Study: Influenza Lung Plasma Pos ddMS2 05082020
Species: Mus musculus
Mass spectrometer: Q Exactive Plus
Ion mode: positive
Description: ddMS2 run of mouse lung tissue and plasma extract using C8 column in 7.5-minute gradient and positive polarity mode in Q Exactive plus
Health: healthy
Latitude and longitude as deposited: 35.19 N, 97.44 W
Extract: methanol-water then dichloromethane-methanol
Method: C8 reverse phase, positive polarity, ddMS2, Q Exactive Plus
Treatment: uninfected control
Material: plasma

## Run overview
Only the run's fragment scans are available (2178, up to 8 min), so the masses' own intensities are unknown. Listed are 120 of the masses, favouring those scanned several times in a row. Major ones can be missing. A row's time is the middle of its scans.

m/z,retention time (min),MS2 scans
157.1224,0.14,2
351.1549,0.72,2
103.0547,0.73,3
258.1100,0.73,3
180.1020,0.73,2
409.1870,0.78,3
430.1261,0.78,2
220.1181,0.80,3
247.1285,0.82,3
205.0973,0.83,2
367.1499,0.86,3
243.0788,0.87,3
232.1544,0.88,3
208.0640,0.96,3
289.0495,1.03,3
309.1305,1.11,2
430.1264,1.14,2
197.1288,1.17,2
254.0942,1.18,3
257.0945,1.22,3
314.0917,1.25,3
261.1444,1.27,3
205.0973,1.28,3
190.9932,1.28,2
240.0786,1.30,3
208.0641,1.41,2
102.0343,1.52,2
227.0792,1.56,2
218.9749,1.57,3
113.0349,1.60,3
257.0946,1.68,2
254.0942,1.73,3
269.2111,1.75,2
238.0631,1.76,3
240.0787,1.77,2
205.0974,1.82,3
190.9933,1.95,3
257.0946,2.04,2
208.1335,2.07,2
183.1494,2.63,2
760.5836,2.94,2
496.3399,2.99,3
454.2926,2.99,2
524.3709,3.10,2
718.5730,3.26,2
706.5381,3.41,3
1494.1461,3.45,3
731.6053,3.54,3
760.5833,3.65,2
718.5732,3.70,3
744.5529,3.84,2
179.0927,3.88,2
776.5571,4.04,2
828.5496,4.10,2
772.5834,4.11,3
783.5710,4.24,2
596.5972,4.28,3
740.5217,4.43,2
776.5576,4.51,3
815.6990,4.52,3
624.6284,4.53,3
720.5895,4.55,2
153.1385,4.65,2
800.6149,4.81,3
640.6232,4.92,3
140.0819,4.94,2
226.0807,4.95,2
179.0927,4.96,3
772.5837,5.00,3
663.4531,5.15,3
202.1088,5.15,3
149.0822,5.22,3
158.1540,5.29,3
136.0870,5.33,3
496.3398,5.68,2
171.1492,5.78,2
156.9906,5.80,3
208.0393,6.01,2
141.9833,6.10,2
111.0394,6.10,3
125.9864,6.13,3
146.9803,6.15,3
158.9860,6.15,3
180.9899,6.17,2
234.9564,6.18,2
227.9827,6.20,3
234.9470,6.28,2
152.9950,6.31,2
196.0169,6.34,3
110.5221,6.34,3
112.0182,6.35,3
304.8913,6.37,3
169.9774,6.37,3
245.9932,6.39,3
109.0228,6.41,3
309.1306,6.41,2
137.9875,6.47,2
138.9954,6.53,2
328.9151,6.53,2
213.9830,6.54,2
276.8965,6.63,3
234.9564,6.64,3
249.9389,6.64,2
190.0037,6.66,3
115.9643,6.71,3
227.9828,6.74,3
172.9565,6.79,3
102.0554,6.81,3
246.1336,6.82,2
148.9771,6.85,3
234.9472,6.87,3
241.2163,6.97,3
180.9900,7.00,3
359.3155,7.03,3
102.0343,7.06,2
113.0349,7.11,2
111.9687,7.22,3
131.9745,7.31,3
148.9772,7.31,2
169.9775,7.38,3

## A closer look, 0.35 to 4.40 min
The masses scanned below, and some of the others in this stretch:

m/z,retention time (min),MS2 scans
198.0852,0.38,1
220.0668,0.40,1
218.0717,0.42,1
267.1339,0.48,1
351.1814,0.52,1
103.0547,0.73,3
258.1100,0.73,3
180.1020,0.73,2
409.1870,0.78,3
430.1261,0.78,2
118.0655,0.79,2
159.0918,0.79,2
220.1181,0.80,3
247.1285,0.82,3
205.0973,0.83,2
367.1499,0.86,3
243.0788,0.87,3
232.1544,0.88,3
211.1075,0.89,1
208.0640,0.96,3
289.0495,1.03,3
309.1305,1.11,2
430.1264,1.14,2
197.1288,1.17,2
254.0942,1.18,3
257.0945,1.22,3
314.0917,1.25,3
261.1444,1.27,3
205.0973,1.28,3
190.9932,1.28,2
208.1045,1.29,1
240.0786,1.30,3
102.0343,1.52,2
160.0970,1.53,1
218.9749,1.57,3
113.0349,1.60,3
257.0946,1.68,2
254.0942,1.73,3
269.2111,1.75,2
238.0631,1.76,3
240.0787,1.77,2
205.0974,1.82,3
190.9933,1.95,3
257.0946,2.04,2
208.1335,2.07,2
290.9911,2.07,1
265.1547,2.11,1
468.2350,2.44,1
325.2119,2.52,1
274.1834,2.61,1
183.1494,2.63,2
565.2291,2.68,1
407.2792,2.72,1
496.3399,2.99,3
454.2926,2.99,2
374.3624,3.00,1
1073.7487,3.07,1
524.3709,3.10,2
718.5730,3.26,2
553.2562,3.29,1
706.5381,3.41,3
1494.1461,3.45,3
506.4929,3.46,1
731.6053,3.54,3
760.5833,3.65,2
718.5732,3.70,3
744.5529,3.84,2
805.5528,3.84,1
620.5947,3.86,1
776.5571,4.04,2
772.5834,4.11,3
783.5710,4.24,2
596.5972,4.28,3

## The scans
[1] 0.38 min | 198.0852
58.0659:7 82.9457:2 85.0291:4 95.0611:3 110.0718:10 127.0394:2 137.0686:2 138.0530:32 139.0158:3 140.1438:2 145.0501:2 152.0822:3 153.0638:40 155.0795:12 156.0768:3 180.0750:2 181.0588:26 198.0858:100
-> Formula C6H13N3O3, ion [M+Na]+. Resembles Citrulline (NC(=O)NCCCC(N)C(=O)O) but not peak for peak; possibly an isomer.
Annotated peaks: 198.0858 = C6H13N3NaO3+ (precursor); 181.0588 = C6H10N2NaO3+; 180.0750 = C6H11N3NaO2+; 155.0795 = C5H12N2NaO2+; 153.0638 = C5H10N2NaO2+; 138.0530 = C5H9NNaO2+; 137.0686 = C5H10N2NaO+

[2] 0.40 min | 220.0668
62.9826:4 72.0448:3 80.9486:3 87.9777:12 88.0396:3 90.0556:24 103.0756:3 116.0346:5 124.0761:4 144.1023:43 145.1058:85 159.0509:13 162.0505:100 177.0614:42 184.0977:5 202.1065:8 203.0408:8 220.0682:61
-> Appears at about the same time as scan 1, and together they fit one molecule, C6H13N3O3, as [M+Na]+ there and [M+2Na-H]+ here. From this scan alone: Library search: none. No confident formula. Losses from the precursor: HNCO to 177.0614.

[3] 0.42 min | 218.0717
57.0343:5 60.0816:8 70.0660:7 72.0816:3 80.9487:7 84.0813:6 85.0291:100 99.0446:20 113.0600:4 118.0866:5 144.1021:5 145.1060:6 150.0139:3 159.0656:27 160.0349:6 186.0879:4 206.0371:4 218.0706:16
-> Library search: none. No confident formula. Low-mass fragments fit 85.0291 C4H5O2+, 70.0660 C4H8N+, 60.0816 C3H10N+. Possible markers: 85.0291 (the acylcarnitine marker).

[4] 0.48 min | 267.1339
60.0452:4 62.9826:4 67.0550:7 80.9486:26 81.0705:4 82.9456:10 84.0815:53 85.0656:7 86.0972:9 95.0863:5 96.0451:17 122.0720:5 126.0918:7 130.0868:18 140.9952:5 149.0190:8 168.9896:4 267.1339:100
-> Ion C13H19N2O4+, likely [M]+ of C13H19N2O4; structure open.
Annotated peaks: 267.1339 = C13H19N2O4+ (precursor); 130.0868 = C6H12NO2+; 126.0918 = C7H12NO+; 96.0451 = C5H6NO+; 95.0863 = C7H11+; 86.0972 = C5H12N+; 85.0656 = C5H9O+; 84.0815 = C5H10N+; 81.0705 = C6H9+; 67.0550 = C5H7+; 60.0452 = C2H6NO+
Candidates for C13H19N2O4 [M]+, with the chance of each: CC(=O)NC(CCCC[n+]1cccc(O)c1)C(=O)O (in silico), p=0.23; something else, p=0.77

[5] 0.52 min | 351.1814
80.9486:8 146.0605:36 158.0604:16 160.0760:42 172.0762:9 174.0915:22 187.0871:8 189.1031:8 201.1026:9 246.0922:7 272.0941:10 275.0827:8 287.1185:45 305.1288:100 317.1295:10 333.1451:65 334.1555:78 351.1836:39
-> Ion C20H23N4O2+, likely [M+H]+ of C20H22N4O2; structure open.
Annotated peaks: 351.1836 = C20H23N4O2+ (precursor); 334.1555 = C20H20N3O2+; 287.1185 = C19H15N2O+; 246.0922 = C17H12NO+; 201.1026 = C12H13N2O+; 189.1031 = C11H13N2O+; 187.0871 = C11H11N2O+; 174.0915 = C11H12NO+; 172.0762 = C11H10NO+; 160.0760 = C10H10NO+; 158.0604 = C10H8NO+; 146.0605 = C9H8NO+
Candidates for C20H22N4O2 [M+H]+, with the chance of each: NCCc1c[nH]c2ccc(O)c(-c3c(O)ccc4[nH]cc(CCN)c34)c12, p=0.35; NCCc1cn(-c2c(O)ccc3[nH]cc(CCN)c23)c2ccc(O)cc12, p=0.08; NCCc1c(-c2c(O)ccc3[nH]cc(CCN)c23)[nH]c2ccc(O)cc12, p=0.06; something else, p=0.51

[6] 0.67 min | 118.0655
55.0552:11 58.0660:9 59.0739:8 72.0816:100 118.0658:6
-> Ion formula C8H8N+; adduct and structure open. Some main peaks are unassigned, so the spectrum may be mixed.

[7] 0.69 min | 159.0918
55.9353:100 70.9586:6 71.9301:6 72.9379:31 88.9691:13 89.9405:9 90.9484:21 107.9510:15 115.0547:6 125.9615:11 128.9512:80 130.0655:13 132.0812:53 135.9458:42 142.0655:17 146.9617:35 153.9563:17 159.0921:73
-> Reads as inorganic or metal-containing ion.

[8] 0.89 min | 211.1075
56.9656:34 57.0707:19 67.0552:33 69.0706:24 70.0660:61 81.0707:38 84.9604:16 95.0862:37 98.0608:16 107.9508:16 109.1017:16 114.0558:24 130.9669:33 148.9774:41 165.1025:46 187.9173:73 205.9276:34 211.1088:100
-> Tentative composition C10H15N2O3+.
Annotated peaks: 211.1088 = C10H15N2O3+ (precursor); 165.1025 = C9H13N2O+; 114.0558 = C5H8NO2+; 109.1017 = C8H13+; 98.0608 = C5H8NO+; 95.0862 = C7H11+; 81.0707 = C6H9+; 70.0660 = C4H8N+; 69.0706 = C5H9+; 67.0552 = C5H7+; 57.0707 = C4H9+

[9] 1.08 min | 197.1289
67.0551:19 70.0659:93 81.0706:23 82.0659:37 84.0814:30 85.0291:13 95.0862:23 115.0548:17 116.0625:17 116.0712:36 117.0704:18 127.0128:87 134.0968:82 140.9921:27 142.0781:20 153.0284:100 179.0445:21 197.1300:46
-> Tentative composition C10H17N2O2+. The call may need more than this one scan.
Annotated peaks: 197.1300 = C10H17N2O2+ (precursor); 134.0968 = C9H12N+; 117.0704 = C9H9+; 116.0712 = C5H10NO2+; 116.0625 = C9H8+•; 115.0548 = C9H7+; 95.0862 = C7H11+; 85.0291 = C4H5O2+; 84.0814 = C5H10N+; 82.0659 = C5H8N+; 81.0706 = C6H9+; 70.0659 = C4H8N+; 67.0551 = C5H7+
Candidates for C10H16N2O2 [M+H]+, with the chance of each: alpha-Amino-1H-pyrrole-1-hexanoic acid, NC(CCCCn1cccc1)C(=O)O, p=0.22; Amyclenomycin, NC1C=CC(CCC(N)C(=O)O)C=C1, p=0.07; something else, p=0.71

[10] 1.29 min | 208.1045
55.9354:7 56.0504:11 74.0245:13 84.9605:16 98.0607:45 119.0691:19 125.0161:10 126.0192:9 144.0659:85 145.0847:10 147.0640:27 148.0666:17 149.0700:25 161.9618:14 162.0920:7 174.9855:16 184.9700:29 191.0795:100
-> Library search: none. No confident formula. Losses from the precursor: NH3 to 191.0795. Low-mass fragments fit 98.0607 C5H8NO+, 74.0245 C2H4NO2+.

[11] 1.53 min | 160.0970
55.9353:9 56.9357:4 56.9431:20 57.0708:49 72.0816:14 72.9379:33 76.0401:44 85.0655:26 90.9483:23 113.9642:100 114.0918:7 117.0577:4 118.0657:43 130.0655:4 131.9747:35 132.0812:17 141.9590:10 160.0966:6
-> Ion C7H14NO3+, likely [M+H]+ of C7H13NO3; structure open. Some main peaks are unassigned, so the spectrum may be mixed.

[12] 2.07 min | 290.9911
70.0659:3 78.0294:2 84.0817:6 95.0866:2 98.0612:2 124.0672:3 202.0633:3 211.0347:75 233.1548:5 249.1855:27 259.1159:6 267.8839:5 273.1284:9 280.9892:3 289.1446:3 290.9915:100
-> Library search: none. No confident formula. Losses from the precursor: SO3 to 211.0347. Low-mass fragments fit 84.0817 C5H10N+.

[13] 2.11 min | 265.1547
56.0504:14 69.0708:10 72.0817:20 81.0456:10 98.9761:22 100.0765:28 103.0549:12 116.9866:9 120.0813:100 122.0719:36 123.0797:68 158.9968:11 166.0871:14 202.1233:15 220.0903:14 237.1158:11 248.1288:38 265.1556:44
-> Ion C14H21N2O3+, likely [M+H]+ of C14H20N2O3; structure open.
Annotated peaks: 265.1556 = C14H21N2O3+ (precursor); 248.1288 = C14H18NO3+; 202.1233 = C13H16NO+; 166.0871 = C9H12NO2+; 120.0813 = C8H10N+; 103.0549 = C8H7+; 100.0765 = C5H10NO+; 81.0456 = C4H5N2+; 72.0817 = C4H10N+; 69.0708 = C5H9+; 56.0504 = C3H6N+
Candidates for C14H20N2O3 [M+H]+, with the chance of each: 2-(5-aminopentanoylamino)-3-phenylpropanoic acid, NCCCCC(=O)NC(Cc1ccccc1)C(=O)O, p=0.15; 2-(4-aminopentanoylamino)-3-phenylpropanoic acid, CC(N)CCC(=O)NC(Cc1ccccc1)C(=O)O, p=0.08; Phenamide, CC(C)(N)CC(=O)NC(Cc1ccccc1)C(=O)O, p=0.04; something else, p=0.73

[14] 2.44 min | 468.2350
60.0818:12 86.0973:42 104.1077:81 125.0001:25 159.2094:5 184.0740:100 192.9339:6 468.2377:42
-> A weak lead: LPC 12:2;O2, C20H38NO9P, [M+H]+.
Annotated peaks: 468.2377 = C20H39NO9P+ (precursor); 184.0740 = C5H15NO4P+; 125.0001 = C2H6O4P+; 104.1077 = C5H14NO+; 86.0973 = C5H12N+; 60.0818 = C3H10N+

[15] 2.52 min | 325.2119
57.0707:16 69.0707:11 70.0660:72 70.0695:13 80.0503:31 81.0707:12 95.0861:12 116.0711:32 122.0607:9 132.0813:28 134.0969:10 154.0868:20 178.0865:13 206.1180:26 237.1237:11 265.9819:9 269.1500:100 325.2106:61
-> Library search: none. Formula candidates: C17H29N2O4+ 0.68. If C17H29N2O4+: fragments: 269.1500 C13H21N2O4+, 237.1237 C12H17N2O3+, 206.1180 C12H16NO2+, 178.0865 C10H12NO2+, 154.0868 C8H12NO2+, 134.0969 C9H12N+, 132.0813 C9H10N+, 122.0607 C7H8NO+, 116.0711 C5H10NO2+, 95.0861 C7H11+, 81.0707 C6H9+, 80.0503 C5H6N+, 70.0660 C4H8N+, 69.0707 C5H9+, 57.0707 C4H9+. Losses from the precursor: C4H8 to 269.1500.

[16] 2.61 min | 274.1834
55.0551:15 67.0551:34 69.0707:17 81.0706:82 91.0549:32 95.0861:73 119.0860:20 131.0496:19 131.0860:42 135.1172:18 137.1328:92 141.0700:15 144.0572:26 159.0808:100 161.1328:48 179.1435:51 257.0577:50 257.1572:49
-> Ion formula C14H28NO2S+; adduct and structure open.
Annotated peaks: 179.1435 = C12H19O+; 161.1328 = C12H17+; 137.1328 = C10H17+; 135.1172 = C10H15+; 131.0860 = C10H11+; 119.0860 = C9H11+; 95.0861 = C7H11+; 91.0549 = C7H7+; 81.0706 = C6H9+; 69.0707 = C5H9+; 67.0551 = C5H7+; 55.0551 = C4H7+

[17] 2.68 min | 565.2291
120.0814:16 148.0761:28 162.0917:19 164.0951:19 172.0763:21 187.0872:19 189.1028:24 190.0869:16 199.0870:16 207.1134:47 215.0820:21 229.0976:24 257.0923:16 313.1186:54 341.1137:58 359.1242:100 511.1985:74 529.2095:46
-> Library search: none. Formula candidates: C29H33N4O8+ 0.22. Losses from the precursor: 2 H2O to 529.2095. Low-mass fragments fit 120.0814 C8H10N+. Possible markers: 120.0814 (phenylalanine immonium).

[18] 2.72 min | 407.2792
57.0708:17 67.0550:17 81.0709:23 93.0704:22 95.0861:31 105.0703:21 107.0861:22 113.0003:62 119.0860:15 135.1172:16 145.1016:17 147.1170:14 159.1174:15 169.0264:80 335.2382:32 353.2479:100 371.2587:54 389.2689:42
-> [M+H]+ of C24H38O5; a weak lead is 3-alpha-7-beta-12-keto, CC(CCC(=O)O)C1CCC2C3C(O)CC4CC(O)CCC4(C)C3CC(=O)C12C or something close to it. Class: Steroids and steroid derivatives.
Annotated peaks: 371.2587 = C24H35O3+; 353.2479 = C24H33O2+; 335.2382 = C24H31O+; 159.1174 = C12H15+; 147.1170 = C11H15+; 145.1016 = C11H13+; 135.1172 = C10H15+; 119.0860 = C9H11+; 107.0861 = C8H11+; 105.0703 = C8H9+; 95.0861 = C7H11+; 93.0704 = C7H9+; 81.0709 = C6H9+; 67.0550 = C5H7+; 57.0708 = C4H9+
Candidates for C24H38O5 [M+H]+, with the chance of each: 3-alpha-7-beta-12-keto, CC(CCC(=O)O)C1CCC2C3C(O)CC4CC(O)CCC4(C)C3CC(=O)C12C, p=0.20; 3alpha,12beta-Dihydroxy-11-oxo-5beta-cholan-24-oic Acid, CC(CCC(=O)O)C1CCC2C3CCC4CC(O)CCC4(C)C3C(=O)C(O)C12C, p=0.04; CC(CCC(=O)O)C1CC(=O)C2C3CCC4CC(O)CCC4(C)C3CC(O)C12C, p=0.04; CC(CCC(=O)O)C1CCC2C3C(O)CC4CC(O)CCC4(C)C3C(=O)CC12C, p=0.04; something else, p=0.68

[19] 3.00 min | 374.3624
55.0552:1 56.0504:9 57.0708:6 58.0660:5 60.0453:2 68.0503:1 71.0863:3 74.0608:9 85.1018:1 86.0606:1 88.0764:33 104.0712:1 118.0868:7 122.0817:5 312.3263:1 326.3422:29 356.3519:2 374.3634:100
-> [M+H]+ of C22H47NO3; a weak lead is N,N-bis(2-hydroxyethyl)octadecan-1-amine oxide, CCCCCCCCCCCCCCCCCC[N+]([O-])(CCO)CCO or something close to it. Class: Organonitrogen compounds.
Annotated peaks: 374.3634 = C22H48NO3+ (precursor); 326.3422 = C21H44NO+; 122.0817 = C4H12NO3+; 118.0868 = C5H12NO2+; 88.0764 = C4H10NO+; 74.0608 = C3H8NO+; 71.0863 = C5H11+; 60.0453 = C2H6NO+; 58.0660 = C3H8N+; 57.0708 = C4H9+; 56.0504 = C3H6N+

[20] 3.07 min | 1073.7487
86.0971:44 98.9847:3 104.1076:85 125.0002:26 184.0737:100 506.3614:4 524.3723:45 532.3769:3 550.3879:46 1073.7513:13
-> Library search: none. No confident formula. Low-mass fragments fit 104.1076 C5H14NO+, 86.0971 C5H12N+. Possible markers: 104.1076 (choline).

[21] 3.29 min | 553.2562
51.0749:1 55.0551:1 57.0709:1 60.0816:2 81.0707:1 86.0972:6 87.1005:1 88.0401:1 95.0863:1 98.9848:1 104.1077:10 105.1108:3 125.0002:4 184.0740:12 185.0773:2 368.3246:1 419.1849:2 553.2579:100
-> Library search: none. No confident formula. Low-mass fragments fit 104.1077 C5H14NO+, 95.0863 C7H11+, 88.0401 C3H6NO2+, 86.0972 C5H12N+, 81.0707 C6H9+, 60.0816 C3H10N+, 57.0709 C4H9+, 55.0551 C4H7+. Possible markers: 104.1077 (choline).

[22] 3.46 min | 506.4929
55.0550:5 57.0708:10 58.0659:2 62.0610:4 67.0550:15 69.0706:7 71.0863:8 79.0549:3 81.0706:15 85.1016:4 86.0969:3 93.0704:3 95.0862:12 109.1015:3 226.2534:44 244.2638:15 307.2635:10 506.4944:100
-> Ion C33H64NO2+, likely [M+H]+ of C33H63NO2; structure open. Class: Fatty Acyls.
Annotated peaks: 506.4944 = C33H64NO2+ (precursor); 226.2534 = C15H32N+; 109.1015 = C8H13+; 95.0862 = C7H11+; 93.0704 = C7H9+; 86.0969 = C5H12N+; 85.1016 = C6H13+; 81.0706 = C6H9+; 79.0549 = C6H7+; 71.0863 = C5H11+; 69.0706 = C5H9+; 67.0550 = C5H7+; 62.0610 = C2H8NO+; 58.0659 = C3H8N+; 57.0708 = C4H9+; 55.0550 = C4H7+

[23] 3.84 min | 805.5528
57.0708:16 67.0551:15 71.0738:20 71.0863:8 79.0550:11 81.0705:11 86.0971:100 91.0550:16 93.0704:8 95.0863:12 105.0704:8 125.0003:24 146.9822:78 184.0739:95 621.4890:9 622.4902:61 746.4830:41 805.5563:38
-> Tentative composition C45H78N2O8P+. Another ion of the same compound would help confirm this.
Annotated peaks: 805.5563 = C45H78N2O8P+ (precursor); 184.0739 = C5H15NO4P+; 125.0003 = C2H6O4P+; 105.0704 = C8H9+; 95.0863 = C7H11+; 93.0704 = C7H9+; 91.0550 = C7H7+; 86.0971 = C5H12N+; 81.0705 = C6H9+; 79.0550 = C6H7+; 71.0863 = C5H11+; 67.0551 = C5H7+; 57.0708 = C4H9+

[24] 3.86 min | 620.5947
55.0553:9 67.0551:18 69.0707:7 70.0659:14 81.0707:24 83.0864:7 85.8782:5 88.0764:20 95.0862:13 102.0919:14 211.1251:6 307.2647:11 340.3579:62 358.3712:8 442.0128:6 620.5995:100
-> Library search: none. No confident formula. Low-mass fragments fit 102.0919 C5H12NO+, 95.0862 C7H11+, 88.0764 C4H10NO+, 83.0864 C6H11+, 81.0707 C6H9+, 70.0659 C4H8N+, 69.0707 C5H9+, 67.0551 C5H7+. Possible markers: 70.0659 (proline immonium).

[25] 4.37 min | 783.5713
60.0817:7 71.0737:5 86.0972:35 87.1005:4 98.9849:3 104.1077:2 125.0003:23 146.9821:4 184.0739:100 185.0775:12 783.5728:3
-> Tentative composition C42H82NNaO8P+. What was isolated is the M+1 isotope of that ion.

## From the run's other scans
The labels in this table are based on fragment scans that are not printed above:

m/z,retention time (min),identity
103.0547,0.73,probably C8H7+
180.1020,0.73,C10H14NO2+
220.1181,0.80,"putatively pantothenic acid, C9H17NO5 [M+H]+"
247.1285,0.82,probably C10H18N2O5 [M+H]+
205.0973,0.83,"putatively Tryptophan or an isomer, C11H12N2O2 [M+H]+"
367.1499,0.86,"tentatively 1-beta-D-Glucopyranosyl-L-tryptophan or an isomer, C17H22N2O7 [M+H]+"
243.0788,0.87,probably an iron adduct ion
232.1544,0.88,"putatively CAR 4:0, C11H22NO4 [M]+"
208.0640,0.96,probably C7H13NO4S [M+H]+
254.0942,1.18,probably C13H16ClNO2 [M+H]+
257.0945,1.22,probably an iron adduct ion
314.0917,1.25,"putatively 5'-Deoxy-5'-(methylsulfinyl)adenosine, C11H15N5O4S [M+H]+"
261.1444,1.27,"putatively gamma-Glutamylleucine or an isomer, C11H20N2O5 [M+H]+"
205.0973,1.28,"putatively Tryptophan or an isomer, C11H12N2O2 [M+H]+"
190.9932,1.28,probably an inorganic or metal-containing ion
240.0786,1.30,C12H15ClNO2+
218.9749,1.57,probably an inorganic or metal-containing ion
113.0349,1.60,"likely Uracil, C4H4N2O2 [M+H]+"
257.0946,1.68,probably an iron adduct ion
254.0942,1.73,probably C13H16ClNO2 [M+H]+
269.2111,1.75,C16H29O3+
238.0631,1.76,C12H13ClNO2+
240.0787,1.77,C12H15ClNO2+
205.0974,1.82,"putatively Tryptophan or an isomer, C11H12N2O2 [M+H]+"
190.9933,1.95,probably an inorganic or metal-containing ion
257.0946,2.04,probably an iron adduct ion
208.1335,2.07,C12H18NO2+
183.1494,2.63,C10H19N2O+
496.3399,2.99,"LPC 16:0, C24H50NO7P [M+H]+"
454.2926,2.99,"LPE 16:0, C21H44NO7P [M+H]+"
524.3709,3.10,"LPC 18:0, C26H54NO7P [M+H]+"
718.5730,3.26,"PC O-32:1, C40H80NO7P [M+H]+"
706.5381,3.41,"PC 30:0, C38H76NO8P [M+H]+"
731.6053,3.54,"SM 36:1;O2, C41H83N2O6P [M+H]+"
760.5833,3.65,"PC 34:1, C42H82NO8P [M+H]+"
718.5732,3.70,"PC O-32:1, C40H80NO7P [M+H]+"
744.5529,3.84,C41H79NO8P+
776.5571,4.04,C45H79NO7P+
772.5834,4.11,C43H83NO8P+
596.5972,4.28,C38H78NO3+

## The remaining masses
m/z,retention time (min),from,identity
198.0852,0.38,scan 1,"tentatively Citrulline or an isomer, C6H13N3O3 [M+Na]+"
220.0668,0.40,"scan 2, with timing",probably [M+2Na-H]+ of the molecule that gives 198.0852 (tentatively Citrulline or an isomer)
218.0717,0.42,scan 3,no label
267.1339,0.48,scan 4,probably C13H19N2O4 [M]+
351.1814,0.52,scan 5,probably C20H22N4O2 [M+H]+
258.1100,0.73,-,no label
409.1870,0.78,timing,probably [2M+H]+ of the molecule that gives 205.0973 (putatively Tryptophan or an isomer)
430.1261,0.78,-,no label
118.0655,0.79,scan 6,probably C8H8N+ (the spectrum may be mixed)
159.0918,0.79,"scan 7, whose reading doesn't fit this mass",no label
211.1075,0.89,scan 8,tentatively C10H15N2O3+
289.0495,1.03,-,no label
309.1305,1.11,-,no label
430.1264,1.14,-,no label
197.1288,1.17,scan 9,tentatively C10H17N2O2+
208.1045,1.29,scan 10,no label
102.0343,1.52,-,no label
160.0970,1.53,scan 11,probably C7H13NO3 [M+H]+ (the spectrum may be mixed)
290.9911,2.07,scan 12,no label
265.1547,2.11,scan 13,probably C14H20N2O3 [M+H]+
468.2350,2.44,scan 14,"tentatively LPC 12:2;O2, C20H38NO9P [M+H]+"
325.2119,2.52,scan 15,no label
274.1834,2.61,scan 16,C14H28NO2S+
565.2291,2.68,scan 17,no label
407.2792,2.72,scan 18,"tentatively 3-alpha-7-beta-12-keto or an isomer, C24H38O5 [M+H]+"
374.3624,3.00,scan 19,"tentatively N,N-bis(2-hydroxyethyl)octadecan-1-amine oxide or an isomer, C22H47NO3 [M+H]+, usually a lab contaminant"
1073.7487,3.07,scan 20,no label
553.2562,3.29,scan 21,no label
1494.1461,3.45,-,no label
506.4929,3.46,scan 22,probably C33H63NO2 [M+H]+
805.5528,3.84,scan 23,tentatively C45H78N2O8P+
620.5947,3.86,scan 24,no label
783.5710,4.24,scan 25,perhaps an isotope peak of C42H82NNaO8P+

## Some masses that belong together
- At 0.38 min, 2 masses probably come from one molecule, tentatively Citrulline or an isomer (C6H13N3O3): 198.0852 [M+Na]+ and 220.0668 [M+2Na-H]+.
- At 0.83 min, 2 masses probably come from one molecule, putatively Tryptophan or an isomer (C11H12N2O2): 205.0973 [M+H]+ and 409.1870 [2M+H]+.